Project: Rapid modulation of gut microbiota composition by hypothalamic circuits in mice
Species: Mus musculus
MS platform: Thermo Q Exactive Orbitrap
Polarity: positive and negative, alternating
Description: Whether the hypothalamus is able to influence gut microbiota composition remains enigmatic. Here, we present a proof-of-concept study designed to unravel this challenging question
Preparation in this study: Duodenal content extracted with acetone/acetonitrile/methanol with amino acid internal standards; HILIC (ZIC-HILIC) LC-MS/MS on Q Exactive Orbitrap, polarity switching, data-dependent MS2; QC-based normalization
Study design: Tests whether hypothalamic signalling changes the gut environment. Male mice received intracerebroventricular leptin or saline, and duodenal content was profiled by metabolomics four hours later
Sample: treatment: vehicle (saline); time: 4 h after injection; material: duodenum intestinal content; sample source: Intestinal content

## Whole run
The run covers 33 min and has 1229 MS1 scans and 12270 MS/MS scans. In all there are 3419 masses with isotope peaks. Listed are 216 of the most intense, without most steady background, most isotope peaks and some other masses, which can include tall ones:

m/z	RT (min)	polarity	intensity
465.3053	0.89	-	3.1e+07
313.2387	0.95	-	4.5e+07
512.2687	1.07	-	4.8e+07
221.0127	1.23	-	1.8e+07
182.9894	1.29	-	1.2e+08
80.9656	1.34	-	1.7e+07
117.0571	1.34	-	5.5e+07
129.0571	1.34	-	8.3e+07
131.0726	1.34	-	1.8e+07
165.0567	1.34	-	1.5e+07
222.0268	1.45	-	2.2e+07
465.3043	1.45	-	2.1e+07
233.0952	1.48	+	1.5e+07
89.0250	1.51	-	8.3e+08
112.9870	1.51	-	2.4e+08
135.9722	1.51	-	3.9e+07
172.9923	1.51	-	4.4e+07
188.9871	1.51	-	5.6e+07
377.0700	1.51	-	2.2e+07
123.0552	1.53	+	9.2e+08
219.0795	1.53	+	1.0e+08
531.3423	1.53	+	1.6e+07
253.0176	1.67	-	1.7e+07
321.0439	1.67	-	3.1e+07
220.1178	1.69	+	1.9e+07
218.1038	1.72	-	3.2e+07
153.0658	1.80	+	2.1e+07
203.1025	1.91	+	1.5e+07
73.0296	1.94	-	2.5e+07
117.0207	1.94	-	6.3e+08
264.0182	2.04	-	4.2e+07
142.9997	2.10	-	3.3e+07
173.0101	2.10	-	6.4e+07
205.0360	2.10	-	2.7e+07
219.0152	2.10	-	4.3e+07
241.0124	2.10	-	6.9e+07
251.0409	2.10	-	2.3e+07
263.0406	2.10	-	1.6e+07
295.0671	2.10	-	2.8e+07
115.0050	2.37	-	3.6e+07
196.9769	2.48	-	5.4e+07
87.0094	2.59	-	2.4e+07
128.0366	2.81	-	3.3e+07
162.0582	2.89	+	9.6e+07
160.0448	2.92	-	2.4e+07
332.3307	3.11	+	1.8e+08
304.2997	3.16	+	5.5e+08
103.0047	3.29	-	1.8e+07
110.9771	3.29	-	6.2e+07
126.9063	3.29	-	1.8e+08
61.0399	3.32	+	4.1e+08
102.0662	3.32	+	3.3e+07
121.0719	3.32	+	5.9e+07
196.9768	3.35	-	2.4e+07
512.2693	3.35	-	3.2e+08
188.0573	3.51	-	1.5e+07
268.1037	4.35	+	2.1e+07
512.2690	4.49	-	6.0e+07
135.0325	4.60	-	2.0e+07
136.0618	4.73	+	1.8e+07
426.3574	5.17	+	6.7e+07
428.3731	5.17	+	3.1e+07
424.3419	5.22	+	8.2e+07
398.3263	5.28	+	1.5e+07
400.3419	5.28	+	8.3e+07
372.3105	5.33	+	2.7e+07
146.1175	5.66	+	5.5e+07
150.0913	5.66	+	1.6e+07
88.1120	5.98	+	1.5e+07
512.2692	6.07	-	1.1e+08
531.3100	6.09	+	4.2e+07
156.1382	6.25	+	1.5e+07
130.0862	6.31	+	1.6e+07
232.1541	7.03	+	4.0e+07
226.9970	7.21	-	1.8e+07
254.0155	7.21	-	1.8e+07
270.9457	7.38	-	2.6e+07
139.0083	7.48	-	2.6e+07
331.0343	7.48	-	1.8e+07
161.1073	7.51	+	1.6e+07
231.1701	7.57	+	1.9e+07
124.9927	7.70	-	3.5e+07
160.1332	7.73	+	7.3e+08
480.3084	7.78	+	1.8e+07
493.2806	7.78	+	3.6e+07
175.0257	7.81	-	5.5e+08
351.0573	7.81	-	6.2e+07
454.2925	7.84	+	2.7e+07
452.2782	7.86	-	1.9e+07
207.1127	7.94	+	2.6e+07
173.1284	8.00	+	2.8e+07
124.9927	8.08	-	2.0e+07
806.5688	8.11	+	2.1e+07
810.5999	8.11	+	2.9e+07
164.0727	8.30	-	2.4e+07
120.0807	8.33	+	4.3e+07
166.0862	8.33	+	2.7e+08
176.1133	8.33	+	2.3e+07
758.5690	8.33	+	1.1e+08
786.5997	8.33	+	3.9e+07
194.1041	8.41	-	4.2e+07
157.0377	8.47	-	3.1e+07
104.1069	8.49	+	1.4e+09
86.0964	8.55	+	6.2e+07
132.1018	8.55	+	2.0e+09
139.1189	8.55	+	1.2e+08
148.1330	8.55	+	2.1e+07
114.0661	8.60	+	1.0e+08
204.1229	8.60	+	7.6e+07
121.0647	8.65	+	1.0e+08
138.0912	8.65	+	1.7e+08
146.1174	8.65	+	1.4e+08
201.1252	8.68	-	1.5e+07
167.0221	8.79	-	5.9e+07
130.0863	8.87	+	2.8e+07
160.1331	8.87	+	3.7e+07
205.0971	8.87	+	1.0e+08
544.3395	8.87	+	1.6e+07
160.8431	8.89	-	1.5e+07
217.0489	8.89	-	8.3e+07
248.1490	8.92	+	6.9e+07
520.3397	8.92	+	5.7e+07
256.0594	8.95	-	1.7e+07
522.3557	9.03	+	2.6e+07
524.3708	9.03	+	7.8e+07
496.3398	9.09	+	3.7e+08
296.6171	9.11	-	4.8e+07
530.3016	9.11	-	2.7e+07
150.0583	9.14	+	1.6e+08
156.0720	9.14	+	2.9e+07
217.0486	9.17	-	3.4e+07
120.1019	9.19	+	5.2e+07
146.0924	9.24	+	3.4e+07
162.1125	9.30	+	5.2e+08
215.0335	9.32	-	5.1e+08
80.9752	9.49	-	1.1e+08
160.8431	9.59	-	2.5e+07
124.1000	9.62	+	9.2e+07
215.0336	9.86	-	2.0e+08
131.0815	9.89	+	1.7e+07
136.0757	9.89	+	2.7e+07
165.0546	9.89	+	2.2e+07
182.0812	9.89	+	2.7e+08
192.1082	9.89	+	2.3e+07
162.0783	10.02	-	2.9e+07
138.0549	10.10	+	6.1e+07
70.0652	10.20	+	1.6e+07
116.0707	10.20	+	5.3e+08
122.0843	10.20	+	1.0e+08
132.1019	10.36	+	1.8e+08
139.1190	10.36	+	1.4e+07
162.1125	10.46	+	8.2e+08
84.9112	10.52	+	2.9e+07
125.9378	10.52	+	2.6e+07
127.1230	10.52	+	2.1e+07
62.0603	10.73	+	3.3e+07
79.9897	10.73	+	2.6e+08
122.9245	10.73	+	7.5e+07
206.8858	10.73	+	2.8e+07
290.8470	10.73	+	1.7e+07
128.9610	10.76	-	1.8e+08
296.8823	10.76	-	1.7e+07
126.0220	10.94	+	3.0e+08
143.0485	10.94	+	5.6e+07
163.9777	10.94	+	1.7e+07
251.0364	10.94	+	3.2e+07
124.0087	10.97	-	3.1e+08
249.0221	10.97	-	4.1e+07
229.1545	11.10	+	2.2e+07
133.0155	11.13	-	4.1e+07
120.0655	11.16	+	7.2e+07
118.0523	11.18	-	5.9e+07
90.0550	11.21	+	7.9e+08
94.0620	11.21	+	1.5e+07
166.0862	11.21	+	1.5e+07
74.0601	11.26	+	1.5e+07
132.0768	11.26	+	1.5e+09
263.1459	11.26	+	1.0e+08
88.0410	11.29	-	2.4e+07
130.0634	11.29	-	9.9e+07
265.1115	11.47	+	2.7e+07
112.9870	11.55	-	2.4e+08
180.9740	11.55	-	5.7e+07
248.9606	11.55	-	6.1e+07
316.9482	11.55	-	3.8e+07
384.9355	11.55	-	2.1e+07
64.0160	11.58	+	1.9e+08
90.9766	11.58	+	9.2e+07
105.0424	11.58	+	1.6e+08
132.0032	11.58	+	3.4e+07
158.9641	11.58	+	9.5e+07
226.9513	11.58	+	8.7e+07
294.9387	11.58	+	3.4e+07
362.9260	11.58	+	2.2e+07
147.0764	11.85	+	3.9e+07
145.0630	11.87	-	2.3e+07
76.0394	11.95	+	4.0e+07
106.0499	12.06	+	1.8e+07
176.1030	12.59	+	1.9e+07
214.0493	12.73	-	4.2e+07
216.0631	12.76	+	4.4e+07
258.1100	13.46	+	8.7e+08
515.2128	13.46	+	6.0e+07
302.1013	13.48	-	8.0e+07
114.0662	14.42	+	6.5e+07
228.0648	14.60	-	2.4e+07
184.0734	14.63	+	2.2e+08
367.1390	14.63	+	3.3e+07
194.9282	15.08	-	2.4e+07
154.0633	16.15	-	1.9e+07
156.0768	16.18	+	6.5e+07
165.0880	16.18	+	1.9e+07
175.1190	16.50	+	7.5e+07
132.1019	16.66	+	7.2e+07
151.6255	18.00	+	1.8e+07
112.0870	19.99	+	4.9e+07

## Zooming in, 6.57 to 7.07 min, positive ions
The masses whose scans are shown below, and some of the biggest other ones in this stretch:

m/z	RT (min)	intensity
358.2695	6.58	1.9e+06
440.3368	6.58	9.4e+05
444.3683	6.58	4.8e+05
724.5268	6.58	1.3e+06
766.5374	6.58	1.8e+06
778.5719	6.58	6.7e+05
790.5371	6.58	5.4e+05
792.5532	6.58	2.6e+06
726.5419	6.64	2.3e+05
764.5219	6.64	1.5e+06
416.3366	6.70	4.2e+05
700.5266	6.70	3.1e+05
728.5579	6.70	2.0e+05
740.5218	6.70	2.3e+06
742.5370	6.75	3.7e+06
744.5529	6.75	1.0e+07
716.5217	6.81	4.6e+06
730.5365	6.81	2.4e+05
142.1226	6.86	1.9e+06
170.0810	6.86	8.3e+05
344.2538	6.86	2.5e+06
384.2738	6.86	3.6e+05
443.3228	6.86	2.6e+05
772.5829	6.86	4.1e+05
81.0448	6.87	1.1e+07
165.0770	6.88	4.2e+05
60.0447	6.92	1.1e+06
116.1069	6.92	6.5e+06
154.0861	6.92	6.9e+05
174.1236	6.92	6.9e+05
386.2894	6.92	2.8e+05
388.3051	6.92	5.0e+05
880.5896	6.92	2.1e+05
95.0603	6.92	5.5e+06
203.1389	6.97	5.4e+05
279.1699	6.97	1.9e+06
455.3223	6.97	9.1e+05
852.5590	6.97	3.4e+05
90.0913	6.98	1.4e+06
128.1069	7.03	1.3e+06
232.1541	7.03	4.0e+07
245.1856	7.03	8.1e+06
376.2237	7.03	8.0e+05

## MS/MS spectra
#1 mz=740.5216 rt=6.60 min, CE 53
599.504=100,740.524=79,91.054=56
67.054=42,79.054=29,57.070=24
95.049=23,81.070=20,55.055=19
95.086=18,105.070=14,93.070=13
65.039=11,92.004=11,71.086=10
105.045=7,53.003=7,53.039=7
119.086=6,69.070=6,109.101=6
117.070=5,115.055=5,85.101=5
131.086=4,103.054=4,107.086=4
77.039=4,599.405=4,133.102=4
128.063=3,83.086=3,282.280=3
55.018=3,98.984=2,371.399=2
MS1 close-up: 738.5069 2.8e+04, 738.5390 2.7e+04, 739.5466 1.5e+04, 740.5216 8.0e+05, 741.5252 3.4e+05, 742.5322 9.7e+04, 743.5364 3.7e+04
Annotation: PE 36:4, C41H74NO8P, [M+H]+; phosphatidylethanolamine by its class-specific fragments.

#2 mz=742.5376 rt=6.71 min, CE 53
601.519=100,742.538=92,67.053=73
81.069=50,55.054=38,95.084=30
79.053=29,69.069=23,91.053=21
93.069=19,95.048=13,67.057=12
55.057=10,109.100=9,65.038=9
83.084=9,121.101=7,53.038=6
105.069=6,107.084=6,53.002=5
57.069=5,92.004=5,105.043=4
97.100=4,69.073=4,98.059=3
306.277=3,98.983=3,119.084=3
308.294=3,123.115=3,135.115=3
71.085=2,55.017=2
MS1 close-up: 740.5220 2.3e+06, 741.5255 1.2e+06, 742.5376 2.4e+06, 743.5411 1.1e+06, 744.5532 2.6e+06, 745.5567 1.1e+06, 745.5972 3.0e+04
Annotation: Fragments are those of a phosphatidylethanolamine. Mass fits PE 36:3, C41H76NO8P, as [M+H]+. Only the total of carbons and double bonds is known.

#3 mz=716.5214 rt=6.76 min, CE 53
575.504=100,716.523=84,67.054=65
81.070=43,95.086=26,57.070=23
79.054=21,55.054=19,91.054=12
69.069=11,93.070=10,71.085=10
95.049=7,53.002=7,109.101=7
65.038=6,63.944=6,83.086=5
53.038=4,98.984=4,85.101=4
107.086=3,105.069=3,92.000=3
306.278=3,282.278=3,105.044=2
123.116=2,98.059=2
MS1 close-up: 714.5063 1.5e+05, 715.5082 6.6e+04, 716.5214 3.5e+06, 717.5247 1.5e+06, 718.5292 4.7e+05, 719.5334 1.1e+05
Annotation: Fragments are those of a phosphatidylethanolamine. Mass fits PE 34:2, C39H74NO8P, as [M+H]+.

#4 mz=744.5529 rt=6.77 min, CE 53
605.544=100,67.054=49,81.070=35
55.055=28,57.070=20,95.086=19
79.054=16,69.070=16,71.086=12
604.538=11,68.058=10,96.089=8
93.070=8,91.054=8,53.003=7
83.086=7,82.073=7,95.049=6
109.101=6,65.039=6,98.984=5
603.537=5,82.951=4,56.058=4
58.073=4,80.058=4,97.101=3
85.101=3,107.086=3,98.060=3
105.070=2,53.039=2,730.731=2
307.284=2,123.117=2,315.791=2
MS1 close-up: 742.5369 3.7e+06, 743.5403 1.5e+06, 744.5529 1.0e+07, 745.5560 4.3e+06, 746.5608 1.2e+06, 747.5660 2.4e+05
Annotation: Composition C41H79NO8P+; not identified further.

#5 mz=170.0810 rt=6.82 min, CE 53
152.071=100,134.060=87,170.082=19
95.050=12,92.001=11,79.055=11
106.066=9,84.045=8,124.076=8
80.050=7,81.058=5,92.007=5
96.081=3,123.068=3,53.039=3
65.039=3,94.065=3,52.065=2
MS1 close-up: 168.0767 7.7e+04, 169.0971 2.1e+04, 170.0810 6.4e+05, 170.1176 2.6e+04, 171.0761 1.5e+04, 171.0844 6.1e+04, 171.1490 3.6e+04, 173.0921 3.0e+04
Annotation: Neutral formula C8H11NO3 ([M+H]+); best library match pyridoxine, SMILES Cc1ncc(CO)c(CO)c1O.

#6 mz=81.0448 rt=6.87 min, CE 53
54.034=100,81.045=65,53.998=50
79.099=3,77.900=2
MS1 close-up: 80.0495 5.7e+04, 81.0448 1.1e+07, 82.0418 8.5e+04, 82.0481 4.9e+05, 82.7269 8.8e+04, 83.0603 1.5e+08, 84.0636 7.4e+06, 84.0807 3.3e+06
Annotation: Composition C4H5N2+; not identified further. May be an in-source fragment.

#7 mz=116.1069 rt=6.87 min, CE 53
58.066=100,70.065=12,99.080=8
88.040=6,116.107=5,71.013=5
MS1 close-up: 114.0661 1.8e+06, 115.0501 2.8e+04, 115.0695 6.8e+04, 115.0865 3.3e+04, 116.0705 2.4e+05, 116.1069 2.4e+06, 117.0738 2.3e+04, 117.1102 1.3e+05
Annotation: Composition C6H14NO+; not identified further.

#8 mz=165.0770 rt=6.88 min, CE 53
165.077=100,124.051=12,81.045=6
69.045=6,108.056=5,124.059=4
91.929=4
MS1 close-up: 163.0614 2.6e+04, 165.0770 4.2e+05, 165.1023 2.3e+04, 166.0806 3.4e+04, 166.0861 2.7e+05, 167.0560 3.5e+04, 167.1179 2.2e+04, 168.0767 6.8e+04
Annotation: Composition C7H9N4O+; not identified further.

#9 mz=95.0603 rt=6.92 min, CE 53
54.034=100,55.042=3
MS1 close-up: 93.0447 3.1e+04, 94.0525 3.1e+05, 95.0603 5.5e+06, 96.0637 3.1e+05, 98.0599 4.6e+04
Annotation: Composition C5H7N2+; not identified further.

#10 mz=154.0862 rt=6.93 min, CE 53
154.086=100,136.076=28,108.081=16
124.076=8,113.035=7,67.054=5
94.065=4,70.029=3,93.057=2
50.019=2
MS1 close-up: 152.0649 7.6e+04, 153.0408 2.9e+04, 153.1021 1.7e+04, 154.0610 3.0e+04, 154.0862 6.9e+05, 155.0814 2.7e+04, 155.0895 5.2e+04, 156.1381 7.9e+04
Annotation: C8H12NO2+; most likely C8H11NO2 as [M+H]+. No structure assigned. Likely class: Pyridines and derivatives.
Candidates for C8H11NO2 [M+H]+, with the chance of each: 4-Deoxypyridoxine, Cc1ncc(CO)c(C)c1O 36%; 5-(hydroxymethyl)-2,6-dimethylpyridin-3-ol, Cc1nc(C)c(CO)cc1O 4%; 4-(hydroxymethyl)-2,5-dimethylpyridin-3-ol, Cc1cnc(C)c(O)c1CO 3%; other 57%

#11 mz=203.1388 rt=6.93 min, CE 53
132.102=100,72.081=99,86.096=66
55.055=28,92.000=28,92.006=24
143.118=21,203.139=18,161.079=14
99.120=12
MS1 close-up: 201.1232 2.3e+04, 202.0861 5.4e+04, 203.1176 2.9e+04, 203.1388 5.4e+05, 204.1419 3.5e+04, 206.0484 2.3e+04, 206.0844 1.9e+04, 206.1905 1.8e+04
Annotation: C9H19N2O3+; most likely C9H18N2O3 as [M+H]+. No structure assigned.
Candidates for C9H18N2O3 [M+H]+, with the chance of each: COC(=O)C(NC(=O)C(C)N)C(C)C (in silico) 15%; other 85%

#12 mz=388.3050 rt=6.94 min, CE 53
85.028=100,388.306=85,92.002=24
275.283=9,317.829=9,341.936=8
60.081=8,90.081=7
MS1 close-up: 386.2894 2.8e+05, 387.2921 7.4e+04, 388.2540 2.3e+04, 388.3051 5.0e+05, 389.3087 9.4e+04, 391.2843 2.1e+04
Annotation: CAR 14:0;O, C21H41NO5, [M+H]+; acylcarnitine by its class-specific fragments.

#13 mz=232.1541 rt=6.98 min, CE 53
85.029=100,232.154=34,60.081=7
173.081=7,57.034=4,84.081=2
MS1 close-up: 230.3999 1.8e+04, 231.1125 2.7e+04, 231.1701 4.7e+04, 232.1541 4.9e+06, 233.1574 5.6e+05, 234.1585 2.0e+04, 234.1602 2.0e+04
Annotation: CAR 4:0, C11H22NO4, [M]+ (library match). Branching and the place of the chain on the backbone are not determined.

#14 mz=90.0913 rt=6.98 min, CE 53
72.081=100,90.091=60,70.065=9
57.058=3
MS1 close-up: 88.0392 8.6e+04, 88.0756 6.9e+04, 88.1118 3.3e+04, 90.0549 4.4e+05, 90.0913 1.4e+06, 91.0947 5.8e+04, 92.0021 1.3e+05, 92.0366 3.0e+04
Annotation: Composition C4H12NO+; not identified further. Likely class: Organonitrogen compounds.

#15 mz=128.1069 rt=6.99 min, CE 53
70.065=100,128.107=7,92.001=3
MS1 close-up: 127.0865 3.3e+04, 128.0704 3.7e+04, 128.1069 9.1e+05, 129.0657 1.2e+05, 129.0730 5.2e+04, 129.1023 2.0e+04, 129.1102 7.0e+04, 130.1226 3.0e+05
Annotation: Composition C7H14NO+; not identified further.

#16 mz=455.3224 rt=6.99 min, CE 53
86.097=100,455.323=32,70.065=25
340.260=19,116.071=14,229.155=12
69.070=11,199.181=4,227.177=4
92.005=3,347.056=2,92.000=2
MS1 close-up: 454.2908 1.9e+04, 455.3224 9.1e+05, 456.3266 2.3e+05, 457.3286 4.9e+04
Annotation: C23H43N4O5+; most likely C23H42N4O5 as [M+H]+. No structure assigned.

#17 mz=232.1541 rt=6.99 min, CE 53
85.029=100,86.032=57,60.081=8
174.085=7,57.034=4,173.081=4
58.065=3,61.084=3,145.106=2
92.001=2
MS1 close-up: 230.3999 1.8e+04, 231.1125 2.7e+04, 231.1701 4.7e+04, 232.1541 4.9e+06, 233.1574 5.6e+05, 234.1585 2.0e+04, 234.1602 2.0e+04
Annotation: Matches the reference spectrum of CAR 4:0: C11H21NO4, ion [M+H]+.

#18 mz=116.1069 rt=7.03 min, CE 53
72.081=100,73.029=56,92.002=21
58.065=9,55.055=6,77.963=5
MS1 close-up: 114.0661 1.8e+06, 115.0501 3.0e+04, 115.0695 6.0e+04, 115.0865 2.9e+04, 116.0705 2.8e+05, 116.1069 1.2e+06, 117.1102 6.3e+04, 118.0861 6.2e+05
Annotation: Composition C6H14NO+; not identified further.

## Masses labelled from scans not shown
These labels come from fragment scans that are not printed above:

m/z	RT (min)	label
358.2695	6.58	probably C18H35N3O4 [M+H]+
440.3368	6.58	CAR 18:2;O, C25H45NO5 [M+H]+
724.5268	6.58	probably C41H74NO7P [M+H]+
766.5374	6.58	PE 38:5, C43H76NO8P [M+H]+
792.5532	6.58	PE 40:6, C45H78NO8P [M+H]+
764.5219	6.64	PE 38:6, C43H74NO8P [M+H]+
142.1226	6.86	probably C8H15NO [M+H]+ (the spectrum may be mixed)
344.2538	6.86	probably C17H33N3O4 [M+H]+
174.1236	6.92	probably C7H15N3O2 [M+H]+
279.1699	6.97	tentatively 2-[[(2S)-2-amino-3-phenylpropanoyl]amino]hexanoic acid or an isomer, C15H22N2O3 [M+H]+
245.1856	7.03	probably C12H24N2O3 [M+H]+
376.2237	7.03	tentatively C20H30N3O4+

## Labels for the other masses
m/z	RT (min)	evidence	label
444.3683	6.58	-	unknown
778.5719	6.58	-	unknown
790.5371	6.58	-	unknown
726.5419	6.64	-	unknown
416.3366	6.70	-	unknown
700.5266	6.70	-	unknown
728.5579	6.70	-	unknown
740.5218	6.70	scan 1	PE 36:4, C41H74NO8P [M+H]+
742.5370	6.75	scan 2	PE 36:3, C41H76NO8P [M+H]+
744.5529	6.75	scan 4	C41H79NO8P+
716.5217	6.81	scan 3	PE 34:2, C39H74NO8P [M+H]+
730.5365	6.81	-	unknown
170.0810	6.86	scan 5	putatively pyridoxine, C8H11NO3 [M+H]+
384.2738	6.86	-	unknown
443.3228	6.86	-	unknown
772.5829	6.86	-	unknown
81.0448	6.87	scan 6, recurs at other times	C4H5N2+ (perhaps background, or a peak's tail)
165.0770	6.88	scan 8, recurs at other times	C7H9N4O+ (perhaps background, or a peak's tail)
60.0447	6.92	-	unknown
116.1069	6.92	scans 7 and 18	C6H14NO+
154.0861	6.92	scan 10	probably C8H11NO2 [M+H]+
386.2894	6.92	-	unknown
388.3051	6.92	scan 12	CAR 14:0;O, C21H41NO5 [M+H]+
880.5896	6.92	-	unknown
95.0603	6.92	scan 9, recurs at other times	C5H7N2+ (perhaps background, or a peak's tail)
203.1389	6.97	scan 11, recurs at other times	probably C9H18N2O3 [M+H]+ (perhaps background, or a peak's tail)
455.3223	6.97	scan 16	probably C23H42N4O5 [M+H]+
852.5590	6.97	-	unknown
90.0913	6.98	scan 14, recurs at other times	C4H12NO+ (perhaps background, or a peak's tail)
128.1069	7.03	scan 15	C7H14NO+
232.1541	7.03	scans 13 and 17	putatively CAR 4:0, C11H22NO4 [M]+